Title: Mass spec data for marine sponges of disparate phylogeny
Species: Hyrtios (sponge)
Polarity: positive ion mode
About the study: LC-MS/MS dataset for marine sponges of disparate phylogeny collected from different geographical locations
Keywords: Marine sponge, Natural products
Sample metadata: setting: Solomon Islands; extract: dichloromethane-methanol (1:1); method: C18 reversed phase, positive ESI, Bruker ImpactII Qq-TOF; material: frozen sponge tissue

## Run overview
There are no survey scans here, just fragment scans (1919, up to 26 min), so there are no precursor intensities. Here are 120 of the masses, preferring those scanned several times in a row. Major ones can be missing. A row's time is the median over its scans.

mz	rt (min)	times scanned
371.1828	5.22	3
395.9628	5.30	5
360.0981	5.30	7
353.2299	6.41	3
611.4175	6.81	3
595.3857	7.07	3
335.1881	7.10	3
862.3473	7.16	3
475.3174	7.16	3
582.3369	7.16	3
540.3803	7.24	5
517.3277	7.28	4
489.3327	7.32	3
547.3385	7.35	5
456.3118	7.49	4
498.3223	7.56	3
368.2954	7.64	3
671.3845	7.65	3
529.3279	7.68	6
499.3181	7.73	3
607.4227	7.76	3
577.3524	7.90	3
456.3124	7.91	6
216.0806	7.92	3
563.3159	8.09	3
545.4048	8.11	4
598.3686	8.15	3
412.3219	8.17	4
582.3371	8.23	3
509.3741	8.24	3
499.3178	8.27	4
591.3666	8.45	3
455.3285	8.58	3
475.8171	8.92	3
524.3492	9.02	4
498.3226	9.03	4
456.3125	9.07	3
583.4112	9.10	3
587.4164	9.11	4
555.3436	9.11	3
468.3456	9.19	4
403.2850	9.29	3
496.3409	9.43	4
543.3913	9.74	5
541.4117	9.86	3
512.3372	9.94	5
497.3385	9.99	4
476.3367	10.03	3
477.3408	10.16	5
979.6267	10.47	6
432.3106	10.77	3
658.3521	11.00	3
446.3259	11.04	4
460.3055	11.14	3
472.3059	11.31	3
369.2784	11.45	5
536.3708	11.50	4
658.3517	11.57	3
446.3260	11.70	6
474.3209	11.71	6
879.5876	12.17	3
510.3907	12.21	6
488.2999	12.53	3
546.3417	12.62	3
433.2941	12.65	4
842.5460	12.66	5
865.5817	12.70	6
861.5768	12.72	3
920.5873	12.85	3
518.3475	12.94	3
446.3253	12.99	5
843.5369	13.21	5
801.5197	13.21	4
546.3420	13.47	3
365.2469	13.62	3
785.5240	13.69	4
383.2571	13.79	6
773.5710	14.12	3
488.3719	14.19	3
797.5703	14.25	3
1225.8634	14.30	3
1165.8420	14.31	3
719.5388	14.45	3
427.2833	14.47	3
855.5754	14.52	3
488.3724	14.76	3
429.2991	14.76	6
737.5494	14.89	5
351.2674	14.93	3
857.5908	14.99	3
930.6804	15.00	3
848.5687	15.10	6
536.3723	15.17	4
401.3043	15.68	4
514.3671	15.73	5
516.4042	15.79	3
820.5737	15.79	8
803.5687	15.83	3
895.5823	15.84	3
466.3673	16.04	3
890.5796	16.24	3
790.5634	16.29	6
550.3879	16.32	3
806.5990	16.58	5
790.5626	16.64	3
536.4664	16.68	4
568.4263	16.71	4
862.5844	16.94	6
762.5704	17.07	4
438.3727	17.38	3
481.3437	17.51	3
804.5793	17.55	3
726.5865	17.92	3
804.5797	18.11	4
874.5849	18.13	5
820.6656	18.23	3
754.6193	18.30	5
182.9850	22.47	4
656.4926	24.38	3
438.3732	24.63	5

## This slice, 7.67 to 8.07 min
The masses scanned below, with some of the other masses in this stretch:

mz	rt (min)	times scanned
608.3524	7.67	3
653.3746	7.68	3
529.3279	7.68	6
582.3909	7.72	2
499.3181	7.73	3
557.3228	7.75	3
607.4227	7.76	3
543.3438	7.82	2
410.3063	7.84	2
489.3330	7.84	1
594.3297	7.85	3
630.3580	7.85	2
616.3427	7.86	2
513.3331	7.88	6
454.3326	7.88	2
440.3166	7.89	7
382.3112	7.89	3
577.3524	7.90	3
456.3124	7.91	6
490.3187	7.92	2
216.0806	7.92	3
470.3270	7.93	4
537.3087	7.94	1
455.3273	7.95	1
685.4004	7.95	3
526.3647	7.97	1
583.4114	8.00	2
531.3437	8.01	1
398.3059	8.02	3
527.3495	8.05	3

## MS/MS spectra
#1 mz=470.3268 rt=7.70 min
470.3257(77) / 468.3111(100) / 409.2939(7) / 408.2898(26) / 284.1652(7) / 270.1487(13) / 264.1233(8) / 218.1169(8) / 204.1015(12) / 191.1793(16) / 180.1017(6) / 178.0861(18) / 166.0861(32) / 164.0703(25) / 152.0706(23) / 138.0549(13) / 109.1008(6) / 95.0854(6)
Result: Tentative composition C29H44NO4+. Estimated probability 0.61.
Peak formulas, by exact mass: 95.0854 C7H11+; 109.1008 C8H13+; 138.0549 C7H8NO2+; 152.0706 C8H10NO2+; 164.0703 C9H10NO2+; 166.0861 C9H12NO2+; 178.0861 C10H12NO2+; 180.1017 C10H14NO2+; 204.1015 C12H14NO2+; 218.1169 C13H16NO2+; 264.1233 C14H18NO4+; 270.1487 C17H20NO2+; 284.1652 C18H22NO2+; 408.2898 C27H38NO2+; 470.3257 C29H44NO4+ precursor

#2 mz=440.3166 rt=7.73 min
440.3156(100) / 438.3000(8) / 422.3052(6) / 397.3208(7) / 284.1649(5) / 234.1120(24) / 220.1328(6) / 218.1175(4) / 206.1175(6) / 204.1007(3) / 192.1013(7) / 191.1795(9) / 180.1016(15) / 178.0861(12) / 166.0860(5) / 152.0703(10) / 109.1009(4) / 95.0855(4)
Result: Ion formula C28H42NO3+; adduct and structure open. Estimated probability 0.99.
Peak formulas, by exact mass: 95.0855 C7H11+; 109.1009 C8H13+; 152.0703 C8H10NO2+; 166.0860 C9H12NO2+; 178.0861 C10H12NO2+; 180.1016 C10H14NO2+; 192.1013 C11H14NO2+; 204.1007 C12H14NO2+; 206.1175 C12H16NO2+; 218.1175 C13H16NO2+; 220.1328 C13H18NO2+; 234.1120 C13H16NO3+; 284.1649 C18H22NO2+; 422.3052 C28H40NO2+; 440.3156 C28H42NO3+ precursor

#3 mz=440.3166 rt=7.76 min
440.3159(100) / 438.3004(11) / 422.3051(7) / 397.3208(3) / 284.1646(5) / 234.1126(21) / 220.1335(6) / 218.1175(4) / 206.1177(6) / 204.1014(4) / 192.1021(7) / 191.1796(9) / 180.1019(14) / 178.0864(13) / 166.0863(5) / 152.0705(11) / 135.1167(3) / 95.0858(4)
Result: Ion formula C28H42NO3+; adduct and structure open. Estimated probability 0.99.
Peak formulas, by exact mass: 95.0858 C7H11+; 135.1167 C10H15+; 152.0705 C8H10NO2+; 166.0863 C9H12NO2+; 178.0864 C10H12NO2+; 180.1019 C10H14NO2+; 192.1021 C11H14NO2+; 204.1014 C12H14NO2+; 206.1177 C12H16NO2+; 218.1175 C13H16NO2+; 220.1335 C13H18NO2+; 234.1126 C13H16NO3+; 284.1646 C18H22NO2+; 422.3051 C28H40NO2+; 440.3159 C28H42NO3+ precursor

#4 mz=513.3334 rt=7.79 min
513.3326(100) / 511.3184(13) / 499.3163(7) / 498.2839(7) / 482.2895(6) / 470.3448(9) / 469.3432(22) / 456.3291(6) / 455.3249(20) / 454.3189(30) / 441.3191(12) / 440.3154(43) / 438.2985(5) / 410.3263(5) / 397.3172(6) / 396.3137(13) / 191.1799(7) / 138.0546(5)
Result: Tentative composition C30H50KO4+. This ion alone may not settle the call.

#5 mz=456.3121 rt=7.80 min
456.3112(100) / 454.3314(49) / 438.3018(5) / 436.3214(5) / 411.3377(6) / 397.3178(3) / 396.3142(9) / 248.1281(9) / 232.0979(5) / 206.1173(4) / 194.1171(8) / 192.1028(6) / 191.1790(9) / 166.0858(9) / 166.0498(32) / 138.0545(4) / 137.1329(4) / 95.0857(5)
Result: Tentative composition C28H42NO4+. A better scan would help confirm this.

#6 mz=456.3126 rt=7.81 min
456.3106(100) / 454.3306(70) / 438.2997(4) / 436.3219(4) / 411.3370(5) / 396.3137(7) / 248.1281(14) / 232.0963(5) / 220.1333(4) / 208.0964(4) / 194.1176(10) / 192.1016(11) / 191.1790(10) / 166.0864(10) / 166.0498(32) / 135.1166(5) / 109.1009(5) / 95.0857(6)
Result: Tentative composition C28H42NO4+. A better scan would help confirm this. Estimated probability 0.84.
Peak formulas, by exact mass: 95.0857 C7H11+; 109.1009 C8H13+; 135.1166 C10H15+; 166.0498 C8H8NO3+; 166.0864 C9H12NO2+; 192.1016 C11H14NO2+; 194.1176 C11H16NO2+; 208.0964 C11H14NO3+; 220.1333 C13H18NO2+; 232.0963 C13H14NO3+; 248.1281 C14H18NO3+; 438.2997 C28H40NO3+; 456.3106 C28H42NO4+ precursor

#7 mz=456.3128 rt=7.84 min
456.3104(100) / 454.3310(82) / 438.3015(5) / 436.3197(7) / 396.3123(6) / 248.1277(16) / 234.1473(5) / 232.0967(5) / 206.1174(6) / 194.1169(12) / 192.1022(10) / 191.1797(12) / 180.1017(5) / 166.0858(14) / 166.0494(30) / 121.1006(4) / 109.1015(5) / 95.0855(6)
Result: Tentative composition C28H42NO4+. A better scan would help confirm this. Estimated probability 0.85.
Peak formulas, by exact mass: 95.0855 C7H11+; 109.1015 C8H13+; 121.1006 C9H13+; 166.0494 C8H8NO3+; 166.0858 C9H12NO2+; 180.1017 C10H14NO2+; 192.1022 C11H14NO2+; 194.1169 C11H16NO2+; 206.1174 C12H16NO2+; 232.0967 C13H14NO3+; 234.1473 C14H20NO2+; 248.1277 C14H18NO3+; 438.3015 C28H40NO3+; 456.3104 C28H42NO4+ precursor

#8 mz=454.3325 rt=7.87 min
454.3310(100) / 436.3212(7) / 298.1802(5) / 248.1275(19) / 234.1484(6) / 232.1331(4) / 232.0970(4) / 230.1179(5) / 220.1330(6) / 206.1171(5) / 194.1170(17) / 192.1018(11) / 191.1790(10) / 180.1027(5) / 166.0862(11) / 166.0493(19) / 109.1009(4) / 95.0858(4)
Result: The ion is best explained as C29H44NO3+.
Peak formulas, by exact mass: 95.0858 C7H11+; 109.1009 C8H13+; 166.0493 C8H8NO3+; 166.0862 C9H12NO2+; 192.1018 C11H14NO2+; 194.1170 C11H16NO2+; 206.1171 C12H16NO2+; 220.1330 C13H18NO2+; 230.1179 C14H16NO2+; 232.0970 C13H14NO3+; 232.1331 C14H18NO2+; 234.1484 C14H20NO2+; 248.1275 C14H18NO3+; 298.1802 C19H24NO2+; 436.3212 C29H42NO2+; 454.3310 C29H44NO3+ precursor

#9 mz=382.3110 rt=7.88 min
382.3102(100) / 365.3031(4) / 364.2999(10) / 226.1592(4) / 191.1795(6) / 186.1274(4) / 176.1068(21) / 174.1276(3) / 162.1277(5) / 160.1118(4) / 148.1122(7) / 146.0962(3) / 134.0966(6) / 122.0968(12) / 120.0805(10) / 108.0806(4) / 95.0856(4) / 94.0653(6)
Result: Ion formula C26H40NO+; adduct and structure open. Estimated probability 0.98. Likely class: Prenol lipids.
Peak formulas, by exact mass: 94.0653 C6H8N+; 95.0856 C7H11+; 108.0806 C7H10N+; 120.0805 C8H10N+; 122.0968 C8H12N+; 134.0966 C9H12N+; 146.0962 C10H12N+; 148.1122 C10H14N+; 160.1118 C11H14N+; 162.1277 C11H16N+; 174.1276 C12H16N+; 176.1068 C11H14NO+; 186.1274 C13H16N+; 226.1592 C16H20N+; 364.2999 C26H38N+; 382.3102 C26H40NO+ precursor

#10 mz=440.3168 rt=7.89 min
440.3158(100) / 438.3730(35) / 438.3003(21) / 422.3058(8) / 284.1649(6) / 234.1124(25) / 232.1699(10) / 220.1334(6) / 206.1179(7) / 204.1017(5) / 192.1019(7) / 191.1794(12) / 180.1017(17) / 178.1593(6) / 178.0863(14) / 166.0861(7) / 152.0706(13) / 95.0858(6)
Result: Tentative composition C28H42NO3+. Estimated probability 0.63.
Peak formulas, by exact mass: 95.0858 C7H11+; 152.0706 C8H10NO2+; 166.0861 C9H12NO2+; 178.0863 C10H12NO2+; 178.1593 C12H20N+; 180.1017 C10H14NO2+; 192.1019 C11H14NO2+; 204.1017 C12H14NO2+; 206.1179 C12H16NO2+; 220.1334 C13H18NO2+; 232.1699 C15H22NO+; 234.1124 C13H16NO3+; 284.1649 C18H22NO2+; 422.3058 C28H40NO2+; 440.3158 C28H42NO3+ precursor

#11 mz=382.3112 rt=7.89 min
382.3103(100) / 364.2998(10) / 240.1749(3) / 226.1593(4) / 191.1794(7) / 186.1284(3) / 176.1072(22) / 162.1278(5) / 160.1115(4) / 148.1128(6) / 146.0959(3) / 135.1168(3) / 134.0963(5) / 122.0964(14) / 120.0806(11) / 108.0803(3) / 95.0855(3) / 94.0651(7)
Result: Ion formula C26H40NO+; adduct and structure open. Estimated probability 0.98. Likely class: Prenol lipids.
Peak formulas, by exact mass: 94.0651 C6H8N+; 95.0855 C7H11+; 108.0803 C7H10N+; 120.0806 C8H10N+; 122.0964 C8H12N+; 134.0963 C9H12N+; 135.1168 C10H15+; 146.0959 C10H12N+; 160.1115 C11H14N+; 162.1278 C11H16N+; 176.1072 C11H14NO+; 226.1593 C16H20N+; 240.1749 C17H22N+; 364.2998 C26H38N+; 382.3103 C26H40NO+ precursor

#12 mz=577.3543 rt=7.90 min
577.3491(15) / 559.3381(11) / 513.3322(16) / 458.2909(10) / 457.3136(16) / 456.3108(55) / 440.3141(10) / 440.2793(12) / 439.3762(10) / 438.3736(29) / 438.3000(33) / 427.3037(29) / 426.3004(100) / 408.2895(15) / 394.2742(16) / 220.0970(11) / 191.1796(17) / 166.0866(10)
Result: Low-mass fragments fit 166.0866 C9H12NO2+.

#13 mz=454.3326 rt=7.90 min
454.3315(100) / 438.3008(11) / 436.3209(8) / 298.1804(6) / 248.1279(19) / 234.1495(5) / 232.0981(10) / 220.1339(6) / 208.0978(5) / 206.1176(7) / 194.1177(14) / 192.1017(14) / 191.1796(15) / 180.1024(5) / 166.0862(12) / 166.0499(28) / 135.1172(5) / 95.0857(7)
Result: Precursor loses H2O to 436.3209. Candidate ion formulas, none certain: C29H44NO3+, score 0.88. If C29H44NO3+: assigned product ions: 438.3008 C28H40NO3+, 436.3209 C29H42NO2+, 298.1804 C19H24NO2+, 248.1279 C14H18NO3+, 234.1495 C14H20NO2+, 220.1339 C13H18NO2+, 206.1176 C12H16NO2+, 194.1177 C11H16NO2+, 192.1017 C11H14NO2+, 180.1024 C10H14NO2+, 166.0862 C9H12NO2+, 166.0499 C8H8NO3+, 135.1172 C10H15+, 95.0857 C7H11+.

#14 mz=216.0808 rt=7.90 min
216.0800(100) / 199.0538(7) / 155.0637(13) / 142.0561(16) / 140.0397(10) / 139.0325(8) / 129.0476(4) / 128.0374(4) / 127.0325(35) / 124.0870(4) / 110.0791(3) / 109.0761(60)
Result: Ion C8H14N3O2S+, likely [M+H]+ of C8H13N3O2S; structure open. Estimated probability 0.82. Likely class: Carboxylic acids and derivatives.
Structure candidates for C8H13N3O2S [M+H]+, most likely first: CSc1ncn(C)c1CC(N)C(=O)O (in silico): 0.15; CSc1ncc(CC(N)C(=O)O)n1C: 0.06; CSc1c(CC(N)C(=O)O)ncn1C (in silico): 0.03; other: 0.76
Peak formulas, by exact mass: 109.0761 C6H9N2+; 124.0870 C6H10N3+; 127.0325 C5H7N2S+; 129.0476 C5H9N2S+; 139.0325 C6H7N2S+; 140.0397 C6H8N2S+•; 155.0637 C7H11N2S+; 199.0538 C8H11N2O2S+; 216.0800 C8H14N3O2S+ precursor

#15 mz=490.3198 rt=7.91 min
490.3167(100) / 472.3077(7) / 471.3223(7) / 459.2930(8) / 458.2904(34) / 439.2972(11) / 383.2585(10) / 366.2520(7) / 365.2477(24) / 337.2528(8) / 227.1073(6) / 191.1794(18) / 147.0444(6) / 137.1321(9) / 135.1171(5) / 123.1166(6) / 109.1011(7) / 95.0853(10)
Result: Precursor loses H2O to 472.3077. Low-mass fragments fit 137.1321 C10H17+, 135.1171 C10H15+, 123.1166 C9H15+, 109.1011 C8H13+, 95.0853 C7H11+.

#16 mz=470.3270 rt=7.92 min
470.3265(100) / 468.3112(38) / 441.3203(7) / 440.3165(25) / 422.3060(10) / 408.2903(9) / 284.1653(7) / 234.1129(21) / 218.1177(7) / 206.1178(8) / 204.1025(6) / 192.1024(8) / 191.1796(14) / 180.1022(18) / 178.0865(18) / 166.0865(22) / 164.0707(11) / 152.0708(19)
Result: Tentative composition C29H44NO4+. Estimated probability 0.61.
Peak formulas, by exact mass: 152.0708 C8H10NO2+; 164.0707 C9H10NO2+; 166.0865 C9H12NO2+; 178.0865 C10H12NO2+; 180.1022 C10H14NO2+; 192.1024 C11H14NO2+; 204.1025 C12H14NO2+; 206.1178 C12H16NO2+; 218.1177 C13H16NO2+; 234.1129 C13H16NO3+; 284.1653 C18H22NO2+; 408.2903 C27H38NO2+; 422.3060 C28H40NO2+; 440.3165 C28H42NO3+; 470.3265 C29H44NO4+ precursor

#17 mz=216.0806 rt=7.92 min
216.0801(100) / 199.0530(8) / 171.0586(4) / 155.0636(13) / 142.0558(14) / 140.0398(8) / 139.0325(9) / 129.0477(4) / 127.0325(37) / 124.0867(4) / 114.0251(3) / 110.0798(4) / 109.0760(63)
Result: Ion C8H14N3O2S+, likely [M+H]+ of C8H13N3O2S; structure open. Estimated probability 0.92. Likely class: Carboxylic acids and derivatives.
Structure candidates for C8H13N3O2S [M+H]+, most likely first: CSc1ncn(C)c1CC(N)C(=O)O (in silico): 0.09; CSc1ncc(CC(N)C(=O)O)n1C: 0.08; other: 0.83
Peak formulas, by exact mass: 109.0760 C6H9N2+; 124.0867 C6H10N3+; 127.0325 C5H7N2S+; 129.0477 C5H9N2S+; 139.0325 C6H7N2S+; 140.0398 C6H8N2S+•; 155.0636 C7H11N2S+; 171.0586 C7H11N2OS+; 199.0530 C8H11N2O2S+; 216.0801 C8H14N3O2S+ precursor

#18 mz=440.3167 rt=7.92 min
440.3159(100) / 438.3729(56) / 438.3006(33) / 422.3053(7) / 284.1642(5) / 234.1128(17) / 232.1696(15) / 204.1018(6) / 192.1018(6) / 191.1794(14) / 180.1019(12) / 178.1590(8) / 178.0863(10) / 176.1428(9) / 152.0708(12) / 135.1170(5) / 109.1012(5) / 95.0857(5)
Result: Tentative composition C28H42NO3+. Estimated probability 0.63.
Peak formulas, by exact mass: 95.0857 C7H11+; 109.1012 C8H13+; 135.1170 C10H15+; 152.0708 C8H10NO2+; 176.1428 C12H18N+; 178.0863 C10H12NO2+; 178.1590 C12H20N+; 180.1019 C10H14NO2+; 192.1018 C11H14NO2+; 204.1018 C12H14NO2+; 232.1696 C15H22NO+; 234.1128 C13H16NO3+; 284.1642 C18H22NO2+; 422.3053 C28H40NO2+; 440.3159 C28H42NO3+ precursor

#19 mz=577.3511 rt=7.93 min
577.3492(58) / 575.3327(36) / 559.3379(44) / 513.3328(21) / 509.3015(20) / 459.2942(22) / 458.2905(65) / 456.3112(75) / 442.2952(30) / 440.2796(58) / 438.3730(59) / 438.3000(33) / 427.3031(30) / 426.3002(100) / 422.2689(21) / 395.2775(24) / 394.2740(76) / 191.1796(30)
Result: Precursor loses H2O to 559.3379, CH2O2 + H2O to 513.3328.

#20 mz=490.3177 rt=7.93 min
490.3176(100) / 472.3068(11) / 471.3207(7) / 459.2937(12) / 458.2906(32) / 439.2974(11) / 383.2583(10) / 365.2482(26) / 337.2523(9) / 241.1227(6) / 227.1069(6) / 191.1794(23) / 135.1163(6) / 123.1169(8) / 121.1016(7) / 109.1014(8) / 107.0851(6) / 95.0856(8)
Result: Ion C28H44NO6+, likely [M+H]+ of C28H43NO6; structure open. Estimated probability 0.81.
Peak formulas, by exact mass: 95.0856 C7H11+; 107.0851 C8H11+; 109.1014 C8H13+; 121.1016 C9H13+; 123.1169 C9H15+; 135.1163 C10H15+; 227.1069 C15H15O2+; 241.1227 C16H17O2+; 337.2523 C24H33O+; 365.2482 C25H33O2+; 383.2583 C25H35O3+; 458.2906 C27H40NO5+; 472.3068 C28H42NO5+; 490.3176 C28H44NO6+ precursor

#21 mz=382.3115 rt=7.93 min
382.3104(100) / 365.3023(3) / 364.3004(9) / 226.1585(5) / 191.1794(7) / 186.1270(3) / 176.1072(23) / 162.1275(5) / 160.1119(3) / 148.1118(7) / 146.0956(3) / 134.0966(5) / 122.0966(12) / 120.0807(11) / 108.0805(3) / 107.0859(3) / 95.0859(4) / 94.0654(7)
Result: Ion C26H40NO+, likely [M+H]+ of C26H39NO; structure open. Estimated probability 0.87. Likely class: Prenol lipids.
Structure candidates for C26H39NO [M+H]+, most likely first: Cn1cc2c(c1)C1(C)C(=O)CC3C4(C)CCCC(C)(C)C4CCC3(C)C1CC2 (in silico): 0.19; other: 0.81
Peak formulas, by exact mass: 94.0654 C6H8N+; 95.0859 C7H11+; 107.0859 C8H11+; 108.0805 C7H10N+; 120.0807 C8H10N+; 122.0966 C8H12N+; 134.0966 C9H12N+; 146.0956 C10H12N+; 148.1118 C10H14N+; 160.1119 C11H14N+; 162.1275 C11H16N+; 176.1072 C11H14NO+; 186.1270 C13H16N+; 226.1585 C16H20N+; 364.3004 C26H38N+; 382.3104 C26H40NO+ precursor

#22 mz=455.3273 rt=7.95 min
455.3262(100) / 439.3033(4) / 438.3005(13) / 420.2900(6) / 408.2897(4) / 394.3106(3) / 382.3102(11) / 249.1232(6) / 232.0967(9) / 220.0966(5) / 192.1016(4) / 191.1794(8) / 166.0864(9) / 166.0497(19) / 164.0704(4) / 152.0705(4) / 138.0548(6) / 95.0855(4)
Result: Ion C28H43N2O3+, likely [M+H]+ of C28H42N2O3; structure open. Estimated probability 0.82.
Peak formulas, by exact mass: 95.0855 C7H11+; 138.0548 C7H8NO2+; 152.0705 C8H10NO2+; 164.0704 C9H10NO2+; 166.0497 C8H8NO3+; 166.0864 C9H12NO2+; 192.1016 C11H14NO2+; 220.0966 C12H14NO3+; 232.0967 C13H14NO3+; 249.1232 C13H17N2O3+; 382.3102 C26H40NO+; 394.3106 C27H40NO+; 408.2897 C27H38NO2+; 420.2900 C28H38NO2+; 438.3005 C28H40NO3+; 455.3262 C28H43N2O3+ precursor

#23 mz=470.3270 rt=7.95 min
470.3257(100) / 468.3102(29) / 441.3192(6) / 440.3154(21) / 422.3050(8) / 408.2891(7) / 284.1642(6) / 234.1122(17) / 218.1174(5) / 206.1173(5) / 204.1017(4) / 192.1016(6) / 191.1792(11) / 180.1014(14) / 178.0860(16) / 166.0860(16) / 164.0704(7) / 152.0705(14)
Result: Tentative composition C29H44NO4+. Estimated probability 0.61.
Peak formulas, by exact mass: 152.0705 C8H10NO2+; 164.0704 C9H10NO2+; 166.0860 C9H12NO2+; 178.0860 C10H12NO2+; 180.1014 C10H14NO2+; 192.1016 C11H14NO2+; 204.1017 C12H14NO2+; 206.1173 C12H16NO2+; 218.1174 C13H16NO2+; 234.1122 C13H16NO3+; 284.1642 C18H22NO2+; 408.2891 C27H38NO2+; 422.3050 C28H40NO2+; 440.3154 C28H42NO3+; 470.3257 C29H44NO4+ precursor

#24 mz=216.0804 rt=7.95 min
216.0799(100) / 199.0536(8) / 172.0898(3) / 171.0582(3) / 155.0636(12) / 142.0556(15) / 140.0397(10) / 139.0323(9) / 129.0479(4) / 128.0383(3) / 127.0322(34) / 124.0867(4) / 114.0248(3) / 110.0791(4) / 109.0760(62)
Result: Ion formula C8H14N3O2S+; adduct and structure open. Estimated probability 0.98. Likely class: Carboxylic acids and derivatives.
Peak formulas, by exact mass: 109.0760 C6H9N2+; 124.0867 C6H10N3+; 127.0322 C5H7N2S+; 129.0479 C5H9N2S+; 139.0323 C6H7N2S+; 140.0397 C6H8N2S+•; 155.0636 C7H11N2S+; 171.0582 C7H11N2OS+; 172.0898 C7H14N3S+; 199.0536 C8H11N2O2S+; 216.0799 C8H14N3O2S+ precursor

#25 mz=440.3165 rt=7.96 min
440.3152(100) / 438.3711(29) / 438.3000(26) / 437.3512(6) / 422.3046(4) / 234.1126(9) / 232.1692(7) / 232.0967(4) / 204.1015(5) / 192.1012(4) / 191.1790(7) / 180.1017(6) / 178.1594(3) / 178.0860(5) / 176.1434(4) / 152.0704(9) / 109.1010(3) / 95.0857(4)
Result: Tentative composition C28H42NO3+. Estimated probability 0.63.
Peak formulas, by exact mass: 95.0857 C7H11+; 109.1010 C8H13+; 152.0704 C8H10NO2+; 176.1434 C12H18N+; 178.0860 C10H12NO2+; 178.1594 C12H20N+; 180.1017 C10H14NO2+; 192.1012 C11H14NO2+; 204.1015 C12H14NO2+; 232.0967 C13H14NO3+; 232.1692 C15H22NO+; 234.1126 C13H16NO3+; 422.3046 C28H40NO2+; 440.3152 C28H42NO3+ precursor

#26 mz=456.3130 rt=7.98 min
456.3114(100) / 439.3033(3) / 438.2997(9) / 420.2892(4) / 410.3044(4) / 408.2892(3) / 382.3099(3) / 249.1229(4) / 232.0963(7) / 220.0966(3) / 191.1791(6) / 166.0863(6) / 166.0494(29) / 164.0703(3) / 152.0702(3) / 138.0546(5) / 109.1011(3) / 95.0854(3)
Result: Ion formula C28H42NO4+; adduct and structure open. Estimated probability 0.96.
Peak formulas, by exact mass: 95.0854 C7H11+; 109.1011 C8H13+; 138.0546 C7H8NO2+; 152.0702 C8H10NO2+; 164.0703 C9H10NO2+; 166.0494 C8H8NO3+; 166.0863 C9H12NO2+; 220.0966 C12H14NO3+; 232.0963 C13H14NO3+; 382.3099 C26H40NO+; 408.2892 C27H38NO2+; 410.3044 C27H40NO2+; 420.2892 C28H38NO2+; 438.2997 C28H40NO3+; 456.3114 C28H42NO4+ precursor

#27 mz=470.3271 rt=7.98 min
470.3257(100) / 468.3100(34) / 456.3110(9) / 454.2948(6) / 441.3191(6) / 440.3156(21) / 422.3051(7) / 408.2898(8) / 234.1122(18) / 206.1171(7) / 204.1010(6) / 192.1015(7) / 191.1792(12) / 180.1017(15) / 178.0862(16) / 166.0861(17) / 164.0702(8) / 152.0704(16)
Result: Tentative composition C29H44NO4+. Estimated probability 0.61.
Peak formulas, by exact mass: 152.0704 C8H10NO2+; 164.0702 C9H10NO2+; 166.0861 C9H12NO2+; 178.0862 C10H12NO2+; 180.1017 C10H14NO2+; 192.1015 C11H14NO2+; 204.1010 C12H14NO2+; 206.1171 C12H16NO2+; 234.1122 C13H16NO3+; 408.2898 C27H38NO2+; 422.3051 C28H40NO2+; 440.3156 C28H42NO3+; 454.2948 C28H40NO4+; 456.3110 C28H42NO4+; 470.3257 C29H44NO4+ precursor

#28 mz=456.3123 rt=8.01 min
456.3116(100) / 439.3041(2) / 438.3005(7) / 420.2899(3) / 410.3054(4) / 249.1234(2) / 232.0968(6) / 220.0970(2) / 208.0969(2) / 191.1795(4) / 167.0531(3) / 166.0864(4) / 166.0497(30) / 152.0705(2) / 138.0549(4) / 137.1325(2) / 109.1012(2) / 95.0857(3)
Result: Ion formula C28H42NO4+; adduct and structure open. Estimated probability 0.96.
Peak formulas, by exact mass: 95.0857 C7H11+; 109.1012 C8H13+; 137.1325 C10H17+; 138.0549 C7H8NO2+; 152.0705 C8H10NO2+; 166.0497 C8H8NO3+; 166.0864 C9H12NO2+; 208.0969 C11H14NO3+; 220.0970 C12H14NO3+; 232.0968 C13H14NO3+; 410.3054 C27H40NO2+; 420.2899 C28H38NO2+; 438.3005 C28H40NO3+; 456.3116 C28H42NO4+ precursor

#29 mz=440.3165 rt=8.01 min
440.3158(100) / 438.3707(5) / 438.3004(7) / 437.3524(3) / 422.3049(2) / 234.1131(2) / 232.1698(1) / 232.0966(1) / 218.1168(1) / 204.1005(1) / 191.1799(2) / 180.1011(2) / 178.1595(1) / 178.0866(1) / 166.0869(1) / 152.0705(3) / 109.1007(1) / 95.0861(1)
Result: Tentative composition C28H42NO3+. Estimated probability 0.63.
Peak formulas, by exact mass: 95.0861 C7H11+; 109.1007 C8H13+; 152.0705 C8H10NO2+; 166.0869 C9H12NO2+; 178.0866 C10H12NO2+; 178.1595 C12H20N+; 180.1011 C10H14NO2+; 204.1005 C12H14NO2+; 218.1168 C13H16NO2+; 232.0966 C13H14NO3+; 232.1698 C15H22NO+; 234.1131 C13H16NO3+; 422.3049 C28H40NO2+; 440.3158 C28H42NO3+ precursor

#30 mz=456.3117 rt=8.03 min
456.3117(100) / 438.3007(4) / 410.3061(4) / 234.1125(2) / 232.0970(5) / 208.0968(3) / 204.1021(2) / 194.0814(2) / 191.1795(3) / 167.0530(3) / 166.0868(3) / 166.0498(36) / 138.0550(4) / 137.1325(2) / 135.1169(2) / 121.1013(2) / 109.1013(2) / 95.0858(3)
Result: Ion formula C28H42NO4+; adduct and structure open. Estimated probability 0.96.
Peak formulas, by exact mass: 95.0858 C7H11+; 109.1013 C8H13+; 121.1013 C9H13+; 135.1169 C10H15+; 137.1325 C10H17+; 138.0550 C7H8NO2+; 166.0498 C8H8NO3+; 166.0868 C9H12NO2+; 194.0814 C10H12NO3+; 204.1021 C12H14NO2+; 208.0968 C11H14NO3+; 232.0970 C13H14NO3+; 234.1125 C13H16NO3+; 410.3061 C27H40NO2+; 438.3007 C28H40NO3+; 456.3117 C28H42NO4+ precursor

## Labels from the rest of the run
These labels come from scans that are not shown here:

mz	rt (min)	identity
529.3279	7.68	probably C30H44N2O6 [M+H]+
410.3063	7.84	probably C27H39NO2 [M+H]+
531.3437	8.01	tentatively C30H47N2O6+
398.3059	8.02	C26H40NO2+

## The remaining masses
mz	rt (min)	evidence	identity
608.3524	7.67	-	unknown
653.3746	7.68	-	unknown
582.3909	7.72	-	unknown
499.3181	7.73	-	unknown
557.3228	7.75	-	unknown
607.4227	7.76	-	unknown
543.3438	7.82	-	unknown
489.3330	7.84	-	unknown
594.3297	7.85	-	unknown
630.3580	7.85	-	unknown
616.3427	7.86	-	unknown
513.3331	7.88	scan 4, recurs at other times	tentatively C30H50KO4+ (perhaps background, or a peak's tail)
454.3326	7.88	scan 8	C29H44NO3+
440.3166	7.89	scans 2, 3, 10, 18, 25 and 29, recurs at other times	C28H42NO3+ (perhaps background, or a peak's tail)
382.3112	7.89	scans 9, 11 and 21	probably C26H39NO [M+H]+
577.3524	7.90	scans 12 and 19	unknown
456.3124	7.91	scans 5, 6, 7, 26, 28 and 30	tentatively C28H42NO4+
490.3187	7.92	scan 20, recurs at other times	probably C28H43NO6 [M+H]+ (perhaps background, or a peak's tail)
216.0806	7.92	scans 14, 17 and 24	probably C8H13N3O2S [M+H]+
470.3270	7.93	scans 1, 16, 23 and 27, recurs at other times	tentatively C29H44NO4+ (perhaps background, or a peak's tail)
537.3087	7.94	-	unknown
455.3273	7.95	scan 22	probably C28H42N2O3 [M+H]+
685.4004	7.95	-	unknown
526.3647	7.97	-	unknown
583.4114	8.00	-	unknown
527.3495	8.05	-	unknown